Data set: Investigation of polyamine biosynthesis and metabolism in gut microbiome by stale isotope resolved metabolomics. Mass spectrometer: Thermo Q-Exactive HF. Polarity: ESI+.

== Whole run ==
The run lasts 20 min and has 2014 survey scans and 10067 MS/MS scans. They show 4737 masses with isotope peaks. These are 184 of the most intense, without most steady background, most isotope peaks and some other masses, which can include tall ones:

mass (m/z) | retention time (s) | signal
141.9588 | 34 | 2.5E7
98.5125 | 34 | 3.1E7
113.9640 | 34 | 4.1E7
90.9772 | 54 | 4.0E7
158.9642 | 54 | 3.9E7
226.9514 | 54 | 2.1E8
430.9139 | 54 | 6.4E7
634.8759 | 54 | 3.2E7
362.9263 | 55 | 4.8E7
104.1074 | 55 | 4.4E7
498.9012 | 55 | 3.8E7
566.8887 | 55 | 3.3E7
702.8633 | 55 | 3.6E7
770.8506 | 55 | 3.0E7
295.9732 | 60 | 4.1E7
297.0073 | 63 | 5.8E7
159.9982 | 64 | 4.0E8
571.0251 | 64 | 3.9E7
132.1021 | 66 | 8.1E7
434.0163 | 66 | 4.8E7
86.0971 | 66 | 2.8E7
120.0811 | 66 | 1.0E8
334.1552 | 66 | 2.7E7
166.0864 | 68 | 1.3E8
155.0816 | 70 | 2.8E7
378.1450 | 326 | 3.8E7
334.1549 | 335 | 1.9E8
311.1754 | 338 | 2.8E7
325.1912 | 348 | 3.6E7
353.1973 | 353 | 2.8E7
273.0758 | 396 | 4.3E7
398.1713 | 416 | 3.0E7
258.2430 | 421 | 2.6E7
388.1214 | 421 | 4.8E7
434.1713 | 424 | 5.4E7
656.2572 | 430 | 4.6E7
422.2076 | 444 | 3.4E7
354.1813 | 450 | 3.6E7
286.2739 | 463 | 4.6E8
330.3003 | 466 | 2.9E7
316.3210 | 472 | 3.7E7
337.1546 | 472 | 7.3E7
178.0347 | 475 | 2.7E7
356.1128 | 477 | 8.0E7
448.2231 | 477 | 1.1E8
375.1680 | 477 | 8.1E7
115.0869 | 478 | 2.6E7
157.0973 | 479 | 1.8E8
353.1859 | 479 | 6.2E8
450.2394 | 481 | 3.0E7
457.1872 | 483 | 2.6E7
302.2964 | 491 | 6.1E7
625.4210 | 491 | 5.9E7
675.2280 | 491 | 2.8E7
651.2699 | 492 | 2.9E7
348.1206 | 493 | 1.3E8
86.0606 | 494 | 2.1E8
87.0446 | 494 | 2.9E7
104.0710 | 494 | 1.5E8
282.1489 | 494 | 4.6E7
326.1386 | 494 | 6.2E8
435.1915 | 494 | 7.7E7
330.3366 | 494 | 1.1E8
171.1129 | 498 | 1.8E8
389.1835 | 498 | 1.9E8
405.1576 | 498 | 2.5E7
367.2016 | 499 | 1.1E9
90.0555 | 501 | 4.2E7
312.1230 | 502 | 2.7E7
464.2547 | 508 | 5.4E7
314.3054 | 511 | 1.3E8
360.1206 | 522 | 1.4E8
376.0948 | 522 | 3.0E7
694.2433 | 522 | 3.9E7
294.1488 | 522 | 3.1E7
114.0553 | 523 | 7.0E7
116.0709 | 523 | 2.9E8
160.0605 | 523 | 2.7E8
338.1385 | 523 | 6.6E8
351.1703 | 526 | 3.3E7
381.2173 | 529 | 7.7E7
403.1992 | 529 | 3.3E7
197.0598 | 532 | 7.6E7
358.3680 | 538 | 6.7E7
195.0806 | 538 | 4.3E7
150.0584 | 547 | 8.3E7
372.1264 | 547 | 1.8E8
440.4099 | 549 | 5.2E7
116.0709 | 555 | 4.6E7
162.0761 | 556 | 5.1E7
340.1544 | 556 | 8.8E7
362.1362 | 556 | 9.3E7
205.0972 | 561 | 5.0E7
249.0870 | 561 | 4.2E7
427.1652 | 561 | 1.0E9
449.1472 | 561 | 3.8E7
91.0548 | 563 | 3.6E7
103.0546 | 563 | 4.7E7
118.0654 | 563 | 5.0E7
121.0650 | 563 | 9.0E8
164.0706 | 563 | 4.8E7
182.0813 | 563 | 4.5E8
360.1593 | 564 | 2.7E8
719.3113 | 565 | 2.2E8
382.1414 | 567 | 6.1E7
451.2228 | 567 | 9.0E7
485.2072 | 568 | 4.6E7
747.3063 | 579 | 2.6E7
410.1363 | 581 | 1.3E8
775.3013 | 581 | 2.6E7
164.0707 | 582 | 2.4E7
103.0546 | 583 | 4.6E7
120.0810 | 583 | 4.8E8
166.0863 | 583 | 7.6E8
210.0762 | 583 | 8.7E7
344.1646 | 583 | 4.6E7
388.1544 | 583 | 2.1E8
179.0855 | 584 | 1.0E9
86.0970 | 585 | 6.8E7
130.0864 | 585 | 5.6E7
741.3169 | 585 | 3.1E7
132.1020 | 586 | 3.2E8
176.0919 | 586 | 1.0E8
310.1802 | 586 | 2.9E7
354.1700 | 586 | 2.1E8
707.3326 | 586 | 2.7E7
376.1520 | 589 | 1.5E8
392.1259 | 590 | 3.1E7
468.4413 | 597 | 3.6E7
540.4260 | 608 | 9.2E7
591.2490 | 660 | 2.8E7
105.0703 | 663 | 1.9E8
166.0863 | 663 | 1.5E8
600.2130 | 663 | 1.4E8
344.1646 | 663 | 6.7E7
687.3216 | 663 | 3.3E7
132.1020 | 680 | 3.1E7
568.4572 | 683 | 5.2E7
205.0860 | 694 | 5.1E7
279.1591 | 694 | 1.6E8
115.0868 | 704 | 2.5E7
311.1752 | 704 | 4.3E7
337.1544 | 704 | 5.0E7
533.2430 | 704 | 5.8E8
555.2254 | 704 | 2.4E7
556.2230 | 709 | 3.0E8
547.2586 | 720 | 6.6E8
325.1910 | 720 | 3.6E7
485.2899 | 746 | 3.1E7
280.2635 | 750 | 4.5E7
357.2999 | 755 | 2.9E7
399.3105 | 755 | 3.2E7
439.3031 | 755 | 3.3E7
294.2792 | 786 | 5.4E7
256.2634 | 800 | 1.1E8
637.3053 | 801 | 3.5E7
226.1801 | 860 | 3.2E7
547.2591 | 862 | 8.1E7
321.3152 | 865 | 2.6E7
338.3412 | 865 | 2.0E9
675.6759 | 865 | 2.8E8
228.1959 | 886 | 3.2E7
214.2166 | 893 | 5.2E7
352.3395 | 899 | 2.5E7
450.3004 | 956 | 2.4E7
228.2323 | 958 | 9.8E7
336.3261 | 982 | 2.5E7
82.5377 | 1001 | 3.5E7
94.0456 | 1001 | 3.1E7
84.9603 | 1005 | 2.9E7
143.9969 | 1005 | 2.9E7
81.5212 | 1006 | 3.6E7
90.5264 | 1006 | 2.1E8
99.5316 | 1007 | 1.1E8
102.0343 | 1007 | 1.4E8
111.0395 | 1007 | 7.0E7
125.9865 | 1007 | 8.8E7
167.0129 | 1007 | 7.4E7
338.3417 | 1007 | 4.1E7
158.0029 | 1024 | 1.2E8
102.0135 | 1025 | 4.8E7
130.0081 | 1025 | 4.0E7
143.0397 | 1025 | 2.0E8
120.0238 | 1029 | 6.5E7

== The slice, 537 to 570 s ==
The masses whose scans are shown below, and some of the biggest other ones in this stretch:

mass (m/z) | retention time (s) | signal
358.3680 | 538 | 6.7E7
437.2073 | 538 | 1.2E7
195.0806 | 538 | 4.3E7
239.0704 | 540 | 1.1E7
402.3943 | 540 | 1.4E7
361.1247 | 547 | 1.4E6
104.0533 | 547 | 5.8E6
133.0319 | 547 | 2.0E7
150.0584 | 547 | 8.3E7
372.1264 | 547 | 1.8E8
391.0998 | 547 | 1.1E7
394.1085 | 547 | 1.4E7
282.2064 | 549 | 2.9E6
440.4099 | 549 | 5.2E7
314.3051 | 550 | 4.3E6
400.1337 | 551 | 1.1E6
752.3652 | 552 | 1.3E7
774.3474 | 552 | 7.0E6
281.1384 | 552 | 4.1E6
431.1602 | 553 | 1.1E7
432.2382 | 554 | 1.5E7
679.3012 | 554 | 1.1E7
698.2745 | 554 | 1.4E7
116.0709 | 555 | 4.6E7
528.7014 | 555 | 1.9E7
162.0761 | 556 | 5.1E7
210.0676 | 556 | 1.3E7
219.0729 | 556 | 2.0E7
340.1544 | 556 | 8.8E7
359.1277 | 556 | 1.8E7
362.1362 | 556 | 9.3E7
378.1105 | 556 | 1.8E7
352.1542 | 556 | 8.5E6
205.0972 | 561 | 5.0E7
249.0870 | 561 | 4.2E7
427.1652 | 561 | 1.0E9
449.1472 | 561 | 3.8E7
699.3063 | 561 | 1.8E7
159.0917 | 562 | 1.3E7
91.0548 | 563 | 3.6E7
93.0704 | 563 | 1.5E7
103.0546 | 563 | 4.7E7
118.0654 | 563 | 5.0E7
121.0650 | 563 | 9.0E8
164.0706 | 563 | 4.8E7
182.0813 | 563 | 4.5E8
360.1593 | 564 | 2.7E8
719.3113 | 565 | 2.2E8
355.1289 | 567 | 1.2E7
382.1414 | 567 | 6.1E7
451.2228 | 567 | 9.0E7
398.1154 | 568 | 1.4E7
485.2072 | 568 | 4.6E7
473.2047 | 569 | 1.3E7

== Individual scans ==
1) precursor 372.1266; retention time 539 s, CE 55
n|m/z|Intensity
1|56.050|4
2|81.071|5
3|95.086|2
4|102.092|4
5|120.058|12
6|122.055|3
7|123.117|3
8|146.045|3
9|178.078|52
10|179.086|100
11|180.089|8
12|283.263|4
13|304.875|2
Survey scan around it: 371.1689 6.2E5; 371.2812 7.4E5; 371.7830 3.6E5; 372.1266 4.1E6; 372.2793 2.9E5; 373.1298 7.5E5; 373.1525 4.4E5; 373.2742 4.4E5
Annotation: The ion is C20H22NO4S+.
Peaks:
56.050: C3H6N+
81.071: C6H9+
120.058: C8H8O+•
178.078: C14H10+•
179.086: C14H11+

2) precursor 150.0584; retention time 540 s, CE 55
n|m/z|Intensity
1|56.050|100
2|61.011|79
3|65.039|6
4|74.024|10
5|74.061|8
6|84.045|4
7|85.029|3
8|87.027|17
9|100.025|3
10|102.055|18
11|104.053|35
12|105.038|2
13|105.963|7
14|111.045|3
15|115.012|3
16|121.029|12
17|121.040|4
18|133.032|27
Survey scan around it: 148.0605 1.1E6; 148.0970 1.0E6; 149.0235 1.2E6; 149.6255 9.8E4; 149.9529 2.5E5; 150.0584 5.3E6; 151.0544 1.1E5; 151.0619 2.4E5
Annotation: C5H11NO2S, seen as [M+H]+. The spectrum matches Methionine, CSCCC(N)C(=O)O (MSI level 2). (Organic acids and derivatives > Carboxylic acids and derivatives).
Peaks:
56.050: C3H6N+ (loss of C2H6O2S)
61.011: C2H5S+ (loss of C3H7NO2)
74.024: C2H4NO2+ (loss of C3H8S)
74.061: C3H8NO+ (loss of C2H4OS)
84.045: C4H6NO+
85.029: C4H5O2+
87.027: C4H7S+ (loss of CH5NO2)
102.055: C4H8NO2+ (loss of CH4S)
104.053: C4H10NS+ (loss of CH2O2)
105.038: C4H9OS+ (loss of CH3NO)
133.032: C5H9O2S+ (loss of NH3)

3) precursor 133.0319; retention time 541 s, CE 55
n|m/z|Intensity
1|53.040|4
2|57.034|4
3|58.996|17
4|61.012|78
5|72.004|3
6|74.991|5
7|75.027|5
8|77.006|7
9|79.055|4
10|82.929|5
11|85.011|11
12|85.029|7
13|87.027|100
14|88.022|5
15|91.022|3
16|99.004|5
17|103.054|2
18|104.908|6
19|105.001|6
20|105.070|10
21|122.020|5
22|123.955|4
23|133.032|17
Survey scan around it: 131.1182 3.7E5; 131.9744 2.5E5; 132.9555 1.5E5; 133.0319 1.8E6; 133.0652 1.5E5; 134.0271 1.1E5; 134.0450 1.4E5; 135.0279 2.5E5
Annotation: Comes out with scan 2, and together they fit one molecule, C5H11NO2S, as [M+H]+ there and [M+H-NH3]+ here. So this ion is probably C5H9O2S+.
Peaks:
53.040: C4H5+ (loss of CH4O2S)
57.034: C3H5O+ (loss of C2H4OS)
58.996: C2H3S+ (loss of C3H6O2)
61.012: C2H5S+ (loss of C3H4O2)
74.991: C2H3OS+ (loss of C3H6O)
75.027: C3H7S+ (loss of C2H2O2)
77.006: C2H5OS+ (loss of C3H4O)
85.011: C4H5S+ (loss of CH4O2)
85.029: C4H5O2+ (loss of CH4S)
87.027: C4H7S+ (loss of CH2O2)
105.001: C3H5O2S+ (loss of C2H4)
133.032: precursor
Candidates for C5H8O2S [M+H]+, with the chance of each:
3-methylsulfanyloxolan-2-one, CSC1CCOC1=O: 0.42
other: 0.58

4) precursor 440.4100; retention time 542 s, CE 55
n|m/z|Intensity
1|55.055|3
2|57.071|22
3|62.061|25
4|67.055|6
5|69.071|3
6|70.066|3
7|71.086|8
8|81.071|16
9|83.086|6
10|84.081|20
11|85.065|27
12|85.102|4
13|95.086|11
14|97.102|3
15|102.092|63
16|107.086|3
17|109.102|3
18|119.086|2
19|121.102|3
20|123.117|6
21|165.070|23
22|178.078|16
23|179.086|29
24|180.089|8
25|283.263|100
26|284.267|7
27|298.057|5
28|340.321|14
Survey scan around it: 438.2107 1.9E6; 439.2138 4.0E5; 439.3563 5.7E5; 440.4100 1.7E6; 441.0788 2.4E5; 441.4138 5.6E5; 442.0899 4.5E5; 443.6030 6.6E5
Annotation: Ion C27H54NO3+, likely [M+H]+ of C27H53NO3; structure open.
Peaks:
57.071: C4H9+
62.061: C2H8NO+
67.055: C5H7+
71.086: C5H11+
81.071: C6H9+
83.086: C6H11+
84.081: C5H10N+
85.065: C5H9O+
85.102: C6H13+
95.086: C7H11+
102.092: C5H12NO+
123.117: C9H15+

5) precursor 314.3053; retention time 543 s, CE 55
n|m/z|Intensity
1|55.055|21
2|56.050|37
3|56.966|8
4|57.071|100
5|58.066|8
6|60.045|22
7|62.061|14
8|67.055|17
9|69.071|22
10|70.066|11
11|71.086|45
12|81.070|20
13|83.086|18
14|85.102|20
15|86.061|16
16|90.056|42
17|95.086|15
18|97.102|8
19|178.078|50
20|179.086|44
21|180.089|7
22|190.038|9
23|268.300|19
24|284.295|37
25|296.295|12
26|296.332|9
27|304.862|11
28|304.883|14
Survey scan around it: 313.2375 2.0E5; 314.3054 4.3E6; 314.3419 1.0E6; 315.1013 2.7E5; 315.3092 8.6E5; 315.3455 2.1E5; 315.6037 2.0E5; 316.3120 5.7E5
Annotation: Ion C19H40NO2+, likely [M+H]+ of C19H39NO2; structure open.
Peaks:
55.055: C4H7+
56.050: C3H6N+
57.071: C4H9+
58.066: C3H8N+
60.045: C2H6NO+
62.061: C2H8NO+
67.055: C5H7+
69.071: C5H9+
70.066: C4H8N+
71.086: C5H11+
81.070: C6H9+
83.086: C6H11+
85.102: C6H13+
86.061: C4H8NO+
90.056: C3H8NO2+
95.086: C7H11+
97.102: C7H13+

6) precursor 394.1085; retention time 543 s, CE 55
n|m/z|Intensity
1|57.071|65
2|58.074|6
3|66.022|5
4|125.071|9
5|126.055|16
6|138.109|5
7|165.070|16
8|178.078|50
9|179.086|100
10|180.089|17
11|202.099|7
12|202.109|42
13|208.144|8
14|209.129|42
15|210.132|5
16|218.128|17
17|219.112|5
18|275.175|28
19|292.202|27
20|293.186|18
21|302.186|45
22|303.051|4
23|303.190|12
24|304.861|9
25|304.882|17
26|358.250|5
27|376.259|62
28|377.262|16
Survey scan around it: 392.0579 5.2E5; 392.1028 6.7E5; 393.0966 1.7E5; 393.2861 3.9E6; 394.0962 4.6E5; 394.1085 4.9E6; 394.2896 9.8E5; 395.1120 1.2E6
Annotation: The ion is C20H21NNaO4S+. Another ion of the same compound would help confirm this.

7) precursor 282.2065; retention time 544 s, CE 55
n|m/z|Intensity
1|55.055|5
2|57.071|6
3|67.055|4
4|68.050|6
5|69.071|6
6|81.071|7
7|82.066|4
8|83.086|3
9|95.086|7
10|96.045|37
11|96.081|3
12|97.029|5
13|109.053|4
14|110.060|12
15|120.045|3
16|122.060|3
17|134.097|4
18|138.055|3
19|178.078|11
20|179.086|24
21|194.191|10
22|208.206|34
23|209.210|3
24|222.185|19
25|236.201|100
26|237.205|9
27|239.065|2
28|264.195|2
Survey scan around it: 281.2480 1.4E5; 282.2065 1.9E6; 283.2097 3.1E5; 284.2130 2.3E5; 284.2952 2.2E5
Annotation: The ion is C16H28NO3+.
Peaks:
55.055: C4H7+
57.071: C4H9+
68.050: C4H6N+
69.071: C5H9+
81.071: C6H9+
95.086: C7H11+
96.045: C5H6NO+
97.029: C5H5O2+
110.060: C6H8NO+
194.191: C13H24N+ (loss of C3H4O3)
208.206: C14H26N+ (loss of C2H2O3)
222.185: C14H24NO+ (loss of C2H4O2)
236.201: C15H26NO+ (loss of CH2O2)

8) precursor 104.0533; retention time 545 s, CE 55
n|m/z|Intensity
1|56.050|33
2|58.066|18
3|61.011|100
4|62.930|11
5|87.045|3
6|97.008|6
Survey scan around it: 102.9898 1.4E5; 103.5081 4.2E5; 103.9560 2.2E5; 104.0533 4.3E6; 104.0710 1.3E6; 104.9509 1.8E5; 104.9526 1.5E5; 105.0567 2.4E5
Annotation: Appears at about the same time as scan 2, which has this ion among its fragments, so it may be a piece broken off in the ion source. From this scan alone: Ion C4H10NS+, likely [M+H]+ of C4H9NS; structure open.
Peaks:
56.050: C3H6N+ (loss of CH4S)
58.066: C3H8N+ (loss of CH2S)
61.011: C2H5S+ (loss of C2H5N)
Candidates for C4H9NS [M+H]+, with the chance of each:
CSCCC=N (in silico): 0.17
1-(methylsulfanylmethyl)aziridine, CSCN1CC1: 0.10
N-(methylsulfanylmethyl)ethenamine, C=CNCSC: 0.05
other: 0.68

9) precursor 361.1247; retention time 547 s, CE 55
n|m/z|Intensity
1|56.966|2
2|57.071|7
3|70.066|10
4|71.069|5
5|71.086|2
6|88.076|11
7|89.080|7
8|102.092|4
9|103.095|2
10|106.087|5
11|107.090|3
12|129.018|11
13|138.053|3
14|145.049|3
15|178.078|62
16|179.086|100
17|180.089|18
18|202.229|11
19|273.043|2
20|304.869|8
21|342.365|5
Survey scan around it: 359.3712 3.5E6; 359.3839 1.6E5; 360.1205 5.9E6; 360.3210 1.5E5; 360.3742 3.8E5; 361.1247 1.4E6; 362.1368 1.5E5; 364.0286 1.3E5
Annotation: By mass alone: 106.087 C4H12NO2+, 88.076 C4H10NO+, 70.066 C4H8N+.

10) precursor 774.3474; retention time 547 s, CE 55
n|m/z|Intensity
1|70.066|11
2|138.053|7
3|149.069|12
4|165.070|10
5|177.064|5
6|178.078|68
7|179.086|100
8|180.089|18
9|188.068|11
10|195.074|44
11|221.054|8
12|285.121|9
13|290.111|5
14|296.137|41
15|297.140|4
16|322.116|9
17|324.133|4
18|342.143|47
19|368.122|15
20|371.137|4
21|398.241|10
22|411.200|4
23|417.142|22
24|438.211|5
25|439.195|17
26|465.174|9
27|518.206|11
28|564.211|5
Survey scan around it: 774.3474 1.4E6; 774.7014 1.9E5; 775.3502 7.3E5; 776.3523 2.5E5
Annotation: Ion C42H49N5NaO8+, likely [M+Na]+ of C42H49N5O8; structure open.
Peaks:
70.066: C4H8N+
149.069: C6H10N2NaO+
165.070: C13H9+
178.078: C14H10+•
179.086: C14H11+
285.121: C11H17N4O5+
290.111: C9H16N5O6+
322.116: C13H16N5O5+
342.143: C13H20N5O6+
368.122: C14H18N5O7+
371.137: C18H19N4O5+
398.241: C18H32N5O5+
411.200: C19H32NaO8+
417.142: C19H21N4O7+
438.211: C20H33NNaO8+
518.206: C27H28N5O6+

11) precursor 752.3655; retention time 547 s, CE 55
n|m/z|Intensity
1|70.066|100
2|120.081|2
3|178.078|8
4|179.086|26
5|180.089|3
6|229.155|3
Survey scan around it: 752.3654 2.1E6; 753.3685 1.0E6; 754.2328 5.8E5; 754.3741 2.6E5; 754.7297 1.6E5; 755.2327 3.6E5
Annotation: Elutes with scan 10, and the two masses fit one molecule, C42H49N5O8, as [M+Na]+ there and [M+H]+ here. That would make the ion C42H50N5O8+.
Peaks:
70.066: C4H8N+
179.086: C14H11+

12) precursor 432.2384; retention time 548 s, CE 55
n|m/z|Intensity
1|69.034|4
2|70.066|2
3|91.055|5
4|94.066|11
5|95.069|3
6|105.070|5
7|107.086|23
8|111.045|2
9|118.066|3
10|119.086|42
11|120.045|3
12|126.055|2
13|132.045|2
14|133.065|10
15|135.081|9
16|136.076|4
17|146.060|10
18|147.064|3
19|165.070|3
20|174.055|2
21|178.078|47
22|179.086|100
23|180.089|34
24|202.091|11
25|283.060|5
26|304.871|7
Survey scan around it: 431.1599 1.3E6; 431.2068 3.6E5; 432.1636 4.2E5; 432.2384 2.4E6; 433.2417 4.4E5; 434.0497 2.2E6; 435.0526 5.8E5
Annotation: Tentative composition C24H34NO6+.
Peaks:
69.034: C4H5O+
91.055: C7H7+
105.070: C8H9+
107.086: C8H11+
119.086: C9H11+
133.065: C9H9O+
135.081: C9H11O+
178.078: C14H10+•
179.086: C14H11+

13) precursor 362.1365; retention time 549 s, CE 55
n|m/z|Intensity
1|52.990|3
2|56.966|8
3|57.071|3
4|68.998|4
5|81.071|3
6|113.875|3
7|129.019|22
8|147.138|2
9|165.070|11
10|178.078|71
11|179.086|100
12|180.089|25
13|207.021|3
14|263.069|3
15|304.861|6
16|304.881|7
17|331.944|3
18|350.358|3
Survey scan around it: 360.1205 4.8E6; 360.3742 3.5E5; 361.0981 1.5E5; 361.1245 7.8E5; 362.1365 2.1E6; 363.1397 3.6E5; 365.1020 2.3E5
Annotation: The ion is C20H21NNaO4+. Another ion of the same compound would help confirm this.
Peaks:
68.998: C3HO2+
129.019: C5H5O4+
165.070: C13H9+
178.078: C14H10+•
179.086: C14H11+

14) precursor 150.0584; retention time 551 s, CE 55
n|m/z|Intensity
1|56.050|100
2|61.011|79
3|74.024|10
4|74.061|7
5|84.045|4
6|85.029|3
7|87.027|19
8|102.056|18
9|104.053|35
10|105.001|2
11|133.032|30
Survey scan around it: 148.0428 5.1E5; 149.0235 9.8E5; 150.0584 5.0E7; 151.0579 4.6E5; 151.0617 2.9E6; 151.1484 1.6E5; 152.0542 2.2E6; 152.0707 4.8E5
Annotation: [M+H]+ of Methionine (C5H11NO2S); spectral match. CSCCC(N)C(=O)O. (Organic acids and derivatives > Carboxylic acids and derivatives).
Peaks:
56.050: C3H6N+ (loss of C2H6O2S)
61.011: C2H5S+ (loss of C3H7NO2)
74.024: C2H4NO2+ (loss of C3H8S)
74.061: C3H8NO+ (loss of C2H4OS)
84.045: C4H6NO+
85.029: C4H5O2+
87.027: C4H7S+ (loss of CH5NO2)
102.056: C4H8NO2+ (loss of CH4S)
104.053: C4H10NS+ (loss of CH2O2)
105.001: C3H5O2S+ (loss of C2H7N)
133.032: C5H9O2S+ (loss of NH3)

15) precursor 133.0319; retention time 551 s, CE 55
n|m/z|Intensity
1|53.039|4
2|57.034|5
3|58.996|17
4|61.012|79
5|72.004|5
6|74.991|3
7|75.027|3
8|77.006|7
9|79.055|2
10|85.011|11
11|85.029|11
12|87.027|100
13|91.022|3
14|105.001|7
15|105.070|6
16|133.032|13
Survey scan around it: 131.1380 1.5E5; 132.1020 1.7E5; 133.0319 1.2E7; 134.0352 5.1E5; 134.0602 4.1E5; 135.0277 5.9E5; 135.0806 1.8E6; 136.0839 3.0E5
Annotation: Elutes with scan 2, and the two masses fit one molecule, C5H11NO2S, as [M+H]+ there and [M+H-NH3]+ here. So this ion is probably C5H9O2S+.
Peaks:
53.039: C4H5+ (loss of CH4O2S)
57.034: C3H5O+ (loss of C2H4OS)
58.996: C2H3S+ (loss of C3H6O2)
61.012: C2H5S+ (loss of C3H4O2)
77.006: C2H5OS+ (loss of C3H4O)
85.011: C4H5S+ (loss of CH4O2)
85.029: C4H5O2+ (loss of CH4S)
87.027: C4H7S+ (loss of CH2O2)
105.001: C3H5O2S+ (loss of C2H4)
133.032: precursor

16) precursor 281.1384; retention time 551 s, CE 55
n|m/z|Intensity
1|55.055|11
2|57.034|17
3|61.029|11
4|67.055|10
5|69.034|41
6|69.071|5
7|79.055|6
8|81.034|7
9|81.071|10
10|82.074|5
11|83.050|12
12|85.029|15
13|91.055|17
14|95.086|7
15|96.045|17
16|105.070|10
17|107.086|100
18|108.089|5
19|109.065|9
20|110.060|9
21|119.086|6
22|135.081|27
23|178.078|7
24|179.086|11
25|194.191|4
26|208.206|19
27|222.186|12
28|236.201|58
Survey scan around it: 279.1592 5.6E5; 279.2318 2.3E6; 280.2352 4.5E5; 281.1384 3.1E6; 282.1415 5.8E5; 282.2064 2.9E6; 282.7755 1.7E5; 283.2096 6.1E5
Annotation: The ion is C15H21O5+.
Peaks:
55.055: C4H7+
57.034: C3H5O+
61.029: C2H5O2+
67.055: C5H7+
69.034: C4H5O+
69.071: C5H9+
79.055: C6H7+
81.034: C5H5O+
81.071: C6H9+
83.050: C5H7O+
85.029: C4H5O2+
91.055: C7H7+
95.086: C7H11+
105.070: C8H9+
107.086: C8H11+
109.065: C7H9O+
119.086: C9H11+
135.081: C9H11O+
179.086: C14H11+

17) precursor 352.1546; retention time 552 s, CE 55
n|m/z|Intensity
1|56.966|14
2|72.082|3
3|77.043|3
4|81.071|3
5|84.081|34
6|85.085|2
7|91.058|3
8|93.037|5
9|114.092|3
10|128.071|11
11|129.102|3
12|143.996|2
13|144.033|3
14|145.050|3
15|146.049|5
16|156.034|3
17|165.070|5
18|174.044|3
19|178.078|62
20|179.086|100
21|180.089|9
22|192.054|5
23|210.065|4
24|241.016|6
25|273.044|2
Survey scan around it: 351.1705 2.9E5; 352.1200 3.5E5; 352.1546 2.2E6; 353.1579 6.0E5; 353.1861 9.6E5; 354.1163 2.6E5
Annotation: The ion is C21H22NO4+. Likely class: Fluorenes.
Peaks:
84.081: C5H10N+
128.071: C6H10NO2+
165.070: C13H9+
178.078: C14H10+•
179.086: C14H11+

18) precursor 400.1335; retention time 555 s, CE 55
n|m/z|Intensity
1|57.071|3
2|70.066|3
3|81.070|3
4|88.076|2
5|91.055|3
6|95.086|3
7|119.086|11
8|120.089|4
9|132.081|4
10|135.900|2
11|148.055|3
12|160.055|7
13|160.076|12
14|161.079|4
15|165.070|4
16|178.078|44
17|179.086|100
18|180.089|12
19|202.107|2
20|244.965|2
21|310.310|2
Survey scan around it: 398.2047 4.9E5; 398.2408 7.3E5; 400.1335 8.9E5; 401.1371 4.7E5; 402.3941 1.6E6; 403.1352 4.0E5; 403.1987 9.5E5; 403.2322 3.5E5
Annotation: By mass alone: 160.076 C10H10NO+, 119.086 C9H11+.

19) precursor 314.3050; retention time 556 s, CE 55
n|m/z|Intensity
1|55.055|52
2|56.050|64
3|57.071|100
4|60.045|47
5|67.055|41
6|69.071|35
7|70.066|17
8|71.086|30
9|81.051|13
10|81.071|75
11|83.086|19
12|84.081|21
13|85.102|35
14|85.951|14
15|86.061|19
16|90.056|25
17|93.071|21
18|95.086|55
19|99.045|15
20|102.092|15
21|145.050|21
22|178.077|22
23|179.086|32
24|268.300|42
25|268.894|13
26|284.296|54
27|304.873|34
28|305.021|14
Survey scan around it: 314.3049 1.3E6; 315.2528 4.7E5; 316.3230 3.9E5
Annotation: Tentative composition C19H40NO2+.
Peaks:
55.055: C4H7+
56.050: C3H6N+
57.071: C4H9+
60.045: C2H6NO+
67.055: C5H7+
69.071: C5H9+
70.066: C4H8N+
71.086: C5H11+
81.071: C6H9+
83.086: C6H11+
84.081: C5H10N+
85.102: C6H13+
86.061: C4H8NO+
90.056: C3H8NO2+
93.071: C7H9+
95.086: C7H11+
99.045: C5H7O2+
102.092: C5H12NO+
284.296: C18H38NO+ (loss of CH2O)

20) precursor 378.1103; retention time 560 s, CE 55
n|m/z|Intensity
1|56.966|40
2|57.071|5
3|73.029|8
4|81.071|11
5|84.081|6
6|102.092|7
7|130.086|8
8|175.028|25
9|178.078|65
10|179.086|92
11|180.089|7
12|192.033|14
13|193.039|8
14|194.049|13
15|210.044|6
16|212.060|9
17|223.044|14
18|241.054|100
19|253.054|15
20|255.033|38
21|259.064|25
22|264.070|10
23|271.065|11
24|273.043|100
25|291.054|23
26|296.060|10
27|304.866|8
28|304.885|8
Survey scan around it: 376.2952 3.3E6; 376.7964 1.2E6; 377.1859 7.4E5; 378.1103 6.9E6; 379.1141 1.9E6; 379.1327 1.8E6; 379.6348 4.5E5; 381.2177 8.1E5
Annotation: Comes out with scan 13, and the two masses fit one molecule, C20H21NO4, as [M+Na]+ there and [M+K]+ here. That would make the ion C20H21KNO4+.

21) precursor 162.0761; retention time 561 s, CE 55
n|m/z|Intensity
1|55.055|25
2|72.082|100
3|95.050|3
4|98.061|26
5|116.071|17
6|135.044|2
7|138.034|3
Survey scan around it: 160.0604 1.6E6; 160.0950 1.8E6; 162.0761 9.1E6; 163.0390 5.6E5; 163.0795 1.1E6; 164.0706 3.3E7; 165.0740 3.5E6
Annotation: [M+H]+ of C6H11NO4, probably 2-(carboxyamino)-3-methylbutanoic acid, CC(C)C(NC(=O)O)C(=O)O.
Peaks:
55.055: C4H7+
72.082: C4H10N+ valine immonium
98.061: C5H8NO+ (loss of CH2O2 + H2O)
116.071: C5H10NO2+ (loss of CH2O2)
Candidates for C6H11NO4 [M+H]+, with the chance of each:
2-(carboxyamino)-3-methylbutanoic acid, CC(C)C(NC(=O)O)C(=O)O: 0.71
other: 0.29

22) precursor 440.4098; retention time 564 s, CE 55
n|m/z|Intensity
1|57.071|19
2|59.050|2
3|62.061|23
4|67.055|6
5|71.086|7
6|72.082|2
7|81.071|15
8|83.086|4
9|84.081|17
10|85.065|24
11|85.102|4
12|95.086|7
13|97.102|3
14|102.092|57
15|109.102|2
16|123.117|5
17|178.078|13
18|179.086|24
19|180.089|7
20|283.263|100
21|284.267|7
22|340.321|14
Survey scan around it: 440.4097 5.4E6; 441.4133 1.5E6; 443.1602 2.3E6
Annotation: Ion C27H54NO3+, likely [M+H]+ of C27H53NO3; structure open.
Peaks:
57.071: C4H9+
62.061: C2H8NO+
67.055: C5H7+
71.086: C5H11+
81.071: C6H9+
83.086: C6H11+
84.081: C5H10N+
85.065: C5H9O+
95.086: C7H11+
102.092: C5H12NO+
123.117: C9H15+

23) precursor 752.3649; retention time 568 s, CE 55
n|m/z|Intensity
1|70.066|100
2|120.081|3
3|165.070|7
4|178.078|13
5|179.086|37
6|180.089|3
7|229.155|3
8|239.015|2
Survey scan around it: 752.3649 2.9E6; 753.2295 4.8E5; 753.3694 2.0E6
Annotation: This mass peaks at the same time as that of scan 10, and together they fit one molecule, C42H49N5O8, as [M+Na]+ there and [M+H]+ here. That would make the ion C42H50N5O8+.
Peaks:
70.066: C4H8N+
165.070: C13H9+
178.078: C14H10+•
179.086: C14H11+

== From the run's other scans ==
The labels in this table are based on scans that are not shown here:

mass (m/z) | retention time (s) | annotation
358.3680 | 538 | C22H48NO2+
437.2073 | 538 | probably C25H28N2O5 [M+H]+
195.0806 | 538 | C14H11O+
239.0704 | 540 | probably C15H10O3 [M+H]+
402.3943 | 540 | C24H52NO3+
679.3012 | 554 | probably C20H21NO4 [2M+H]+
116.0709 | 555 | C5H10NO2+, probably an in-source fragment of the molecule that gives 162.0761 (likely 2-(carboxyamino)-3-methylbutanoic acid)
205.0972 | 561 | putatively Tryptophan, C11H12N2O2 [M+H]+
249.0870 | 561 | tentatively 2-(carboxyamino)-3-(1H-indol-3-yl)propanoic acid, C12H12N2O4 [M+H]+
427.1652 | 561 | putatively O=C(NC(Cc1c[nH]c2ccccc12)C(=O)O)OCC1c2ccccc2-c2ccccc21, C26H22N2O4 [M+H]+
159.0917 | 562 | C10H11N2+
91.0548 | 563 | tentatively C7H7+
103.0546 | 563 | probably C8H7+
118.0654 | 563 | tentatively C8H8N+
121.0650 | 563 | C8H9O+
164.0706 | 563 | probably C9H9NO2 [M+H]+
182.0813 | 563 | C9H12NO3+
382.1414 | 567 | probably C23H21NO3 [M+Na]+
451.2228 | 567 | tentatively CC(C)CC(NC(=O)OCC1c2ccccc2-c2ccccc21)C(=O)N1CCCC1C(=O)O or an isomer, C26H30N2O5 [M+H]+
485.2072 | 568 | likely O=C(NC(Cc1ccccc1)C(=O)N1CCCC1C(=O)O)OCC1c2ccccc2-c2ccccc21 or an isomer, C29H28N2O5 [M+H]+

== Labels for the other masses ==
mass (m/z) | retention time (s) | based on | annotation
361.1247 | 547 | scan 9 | unknown
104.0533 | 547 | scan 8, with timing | C4H10NS+, probably an in-source fragment of the molecule that gives 150.0584 (putatively Methionine)
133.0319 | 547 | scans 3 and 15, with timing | probably [M+H-NH3]+ of the molecule that gives 150.0584 (putatively Methionine)
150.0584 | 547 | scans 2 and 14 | putatively Methionine, C5H11NO2S [M+H]+
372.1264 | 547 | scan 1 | C20H22NO4S+
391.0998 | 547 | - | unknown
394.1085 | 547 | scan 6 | probably C20H21NNaO4S+
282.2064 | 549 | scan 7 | C16H28NO3+
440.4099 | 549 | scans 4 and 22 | probably C27H53NO3 [M+H]+
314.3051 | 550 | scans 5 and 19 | probably C19H39NO2 [M+H]+
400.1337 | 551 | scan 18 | unknown
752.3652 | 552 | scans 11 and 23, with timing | probably [M+H]+ of the molecule that gives 774.3474 (C42H49N5O8)
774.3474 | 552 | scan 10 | probably C42H49N5O8 [M+Na]+
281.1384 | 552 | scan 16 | C15H21O5+
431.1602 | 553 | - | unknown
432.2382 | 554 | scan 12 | tentatively C24H34NO6+
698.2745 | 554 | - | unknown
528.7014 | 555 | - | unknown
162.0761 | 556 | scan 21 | likely 2-(carboxyamino)-3-methylbutanoic acid, C6H11NO4 [M+H]+
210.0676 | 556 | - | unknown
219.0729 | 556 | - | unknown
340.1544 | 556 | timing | probably [M+H]+ of the molecule that gives 679.3012 (C20H21NO4)
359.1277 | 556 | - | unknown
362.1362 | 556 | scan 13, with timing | probably [M+Na]+ of the molecule that gives 679.3012 (C20H21NO4)
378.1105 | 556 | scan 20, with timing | probably [M+K]+ of the molecule that gives 679.3012 (C20H21NO4)
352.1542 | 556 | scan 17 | C21H22NO4+
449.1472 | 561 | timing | probably [M+Na]+ of the molecule that gives 427.1652 (C26H22N2O4)
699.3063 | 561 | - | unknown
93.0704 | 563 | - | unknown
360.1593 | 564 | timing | probably [M+H]+ of the molecule that gives 382.1414 (C23H21NO3)
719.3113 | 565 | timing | probably [2M+H]+ of the molecule that gives 382.1414 (C23H21NO3)
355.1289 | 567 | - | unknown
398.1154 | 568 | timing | probably [M+K]+ of the molecule that gives 382.1414 (C23H21NO3)
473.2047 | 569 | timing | probably [M+Na]+ of the molecule that gives 451.2228 (C26H30N2O5)

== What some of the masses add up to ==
- At 547 s, 3 masses probably come from one molecule, putatively Methionine (C5H11NO2S): 150.0584 [M+H]+, 133.0319 [M+H-NH3]+ and 104.0533 fragment.
- At 552 s, 2 masses probably come from one molecule, C42H49N5O8: 774.3474 [M+Na]+ and 752.3652 [M+H]+.
- At 554 s, 4 masses probably come from one molecule, C20H21NO4: 679.3012 [2M+H]+, 340.1544 [M+H]+, 362.1362 [M+Na]+ and 378.1105 [M+K]+.
- At 556 s, 2 masses probably come from one molecule, likely 2-(carboxyamino)-3-methylbutanoic acid (C6H11NO4): 162.0761 [M+H]+ and 116.0709 fragment.
- At 561 s, 2 masses probably come from one molecule, putatively O=C(NC(Cc1c[nH]c2ccccc12)C(=O)O)OCC1c2ccccc2-c2ccccc21 (C26H22N2O4): 427.1652 [M+H]+ and 449.1472 [M+Na]+.
- At 567 s, 2 masses probably come from one molecule, tentatively CC(C)CC(NC(=O)OCC1c2ccccc2-c2ccccc21)C(=O)N1CCCC1C(=O)O or an isomer (C26H30N2O5): 451.2228 [M+H]+ and 473.2047 [M+Na]+.
- At 567 s, 4 masses probably come from one molecule, C23H21NO3: 382.1414 [M+Na]+, 360.1593 [M+H]+, 398.1154 [M+K]+ and 719.3113 [2M+H]+.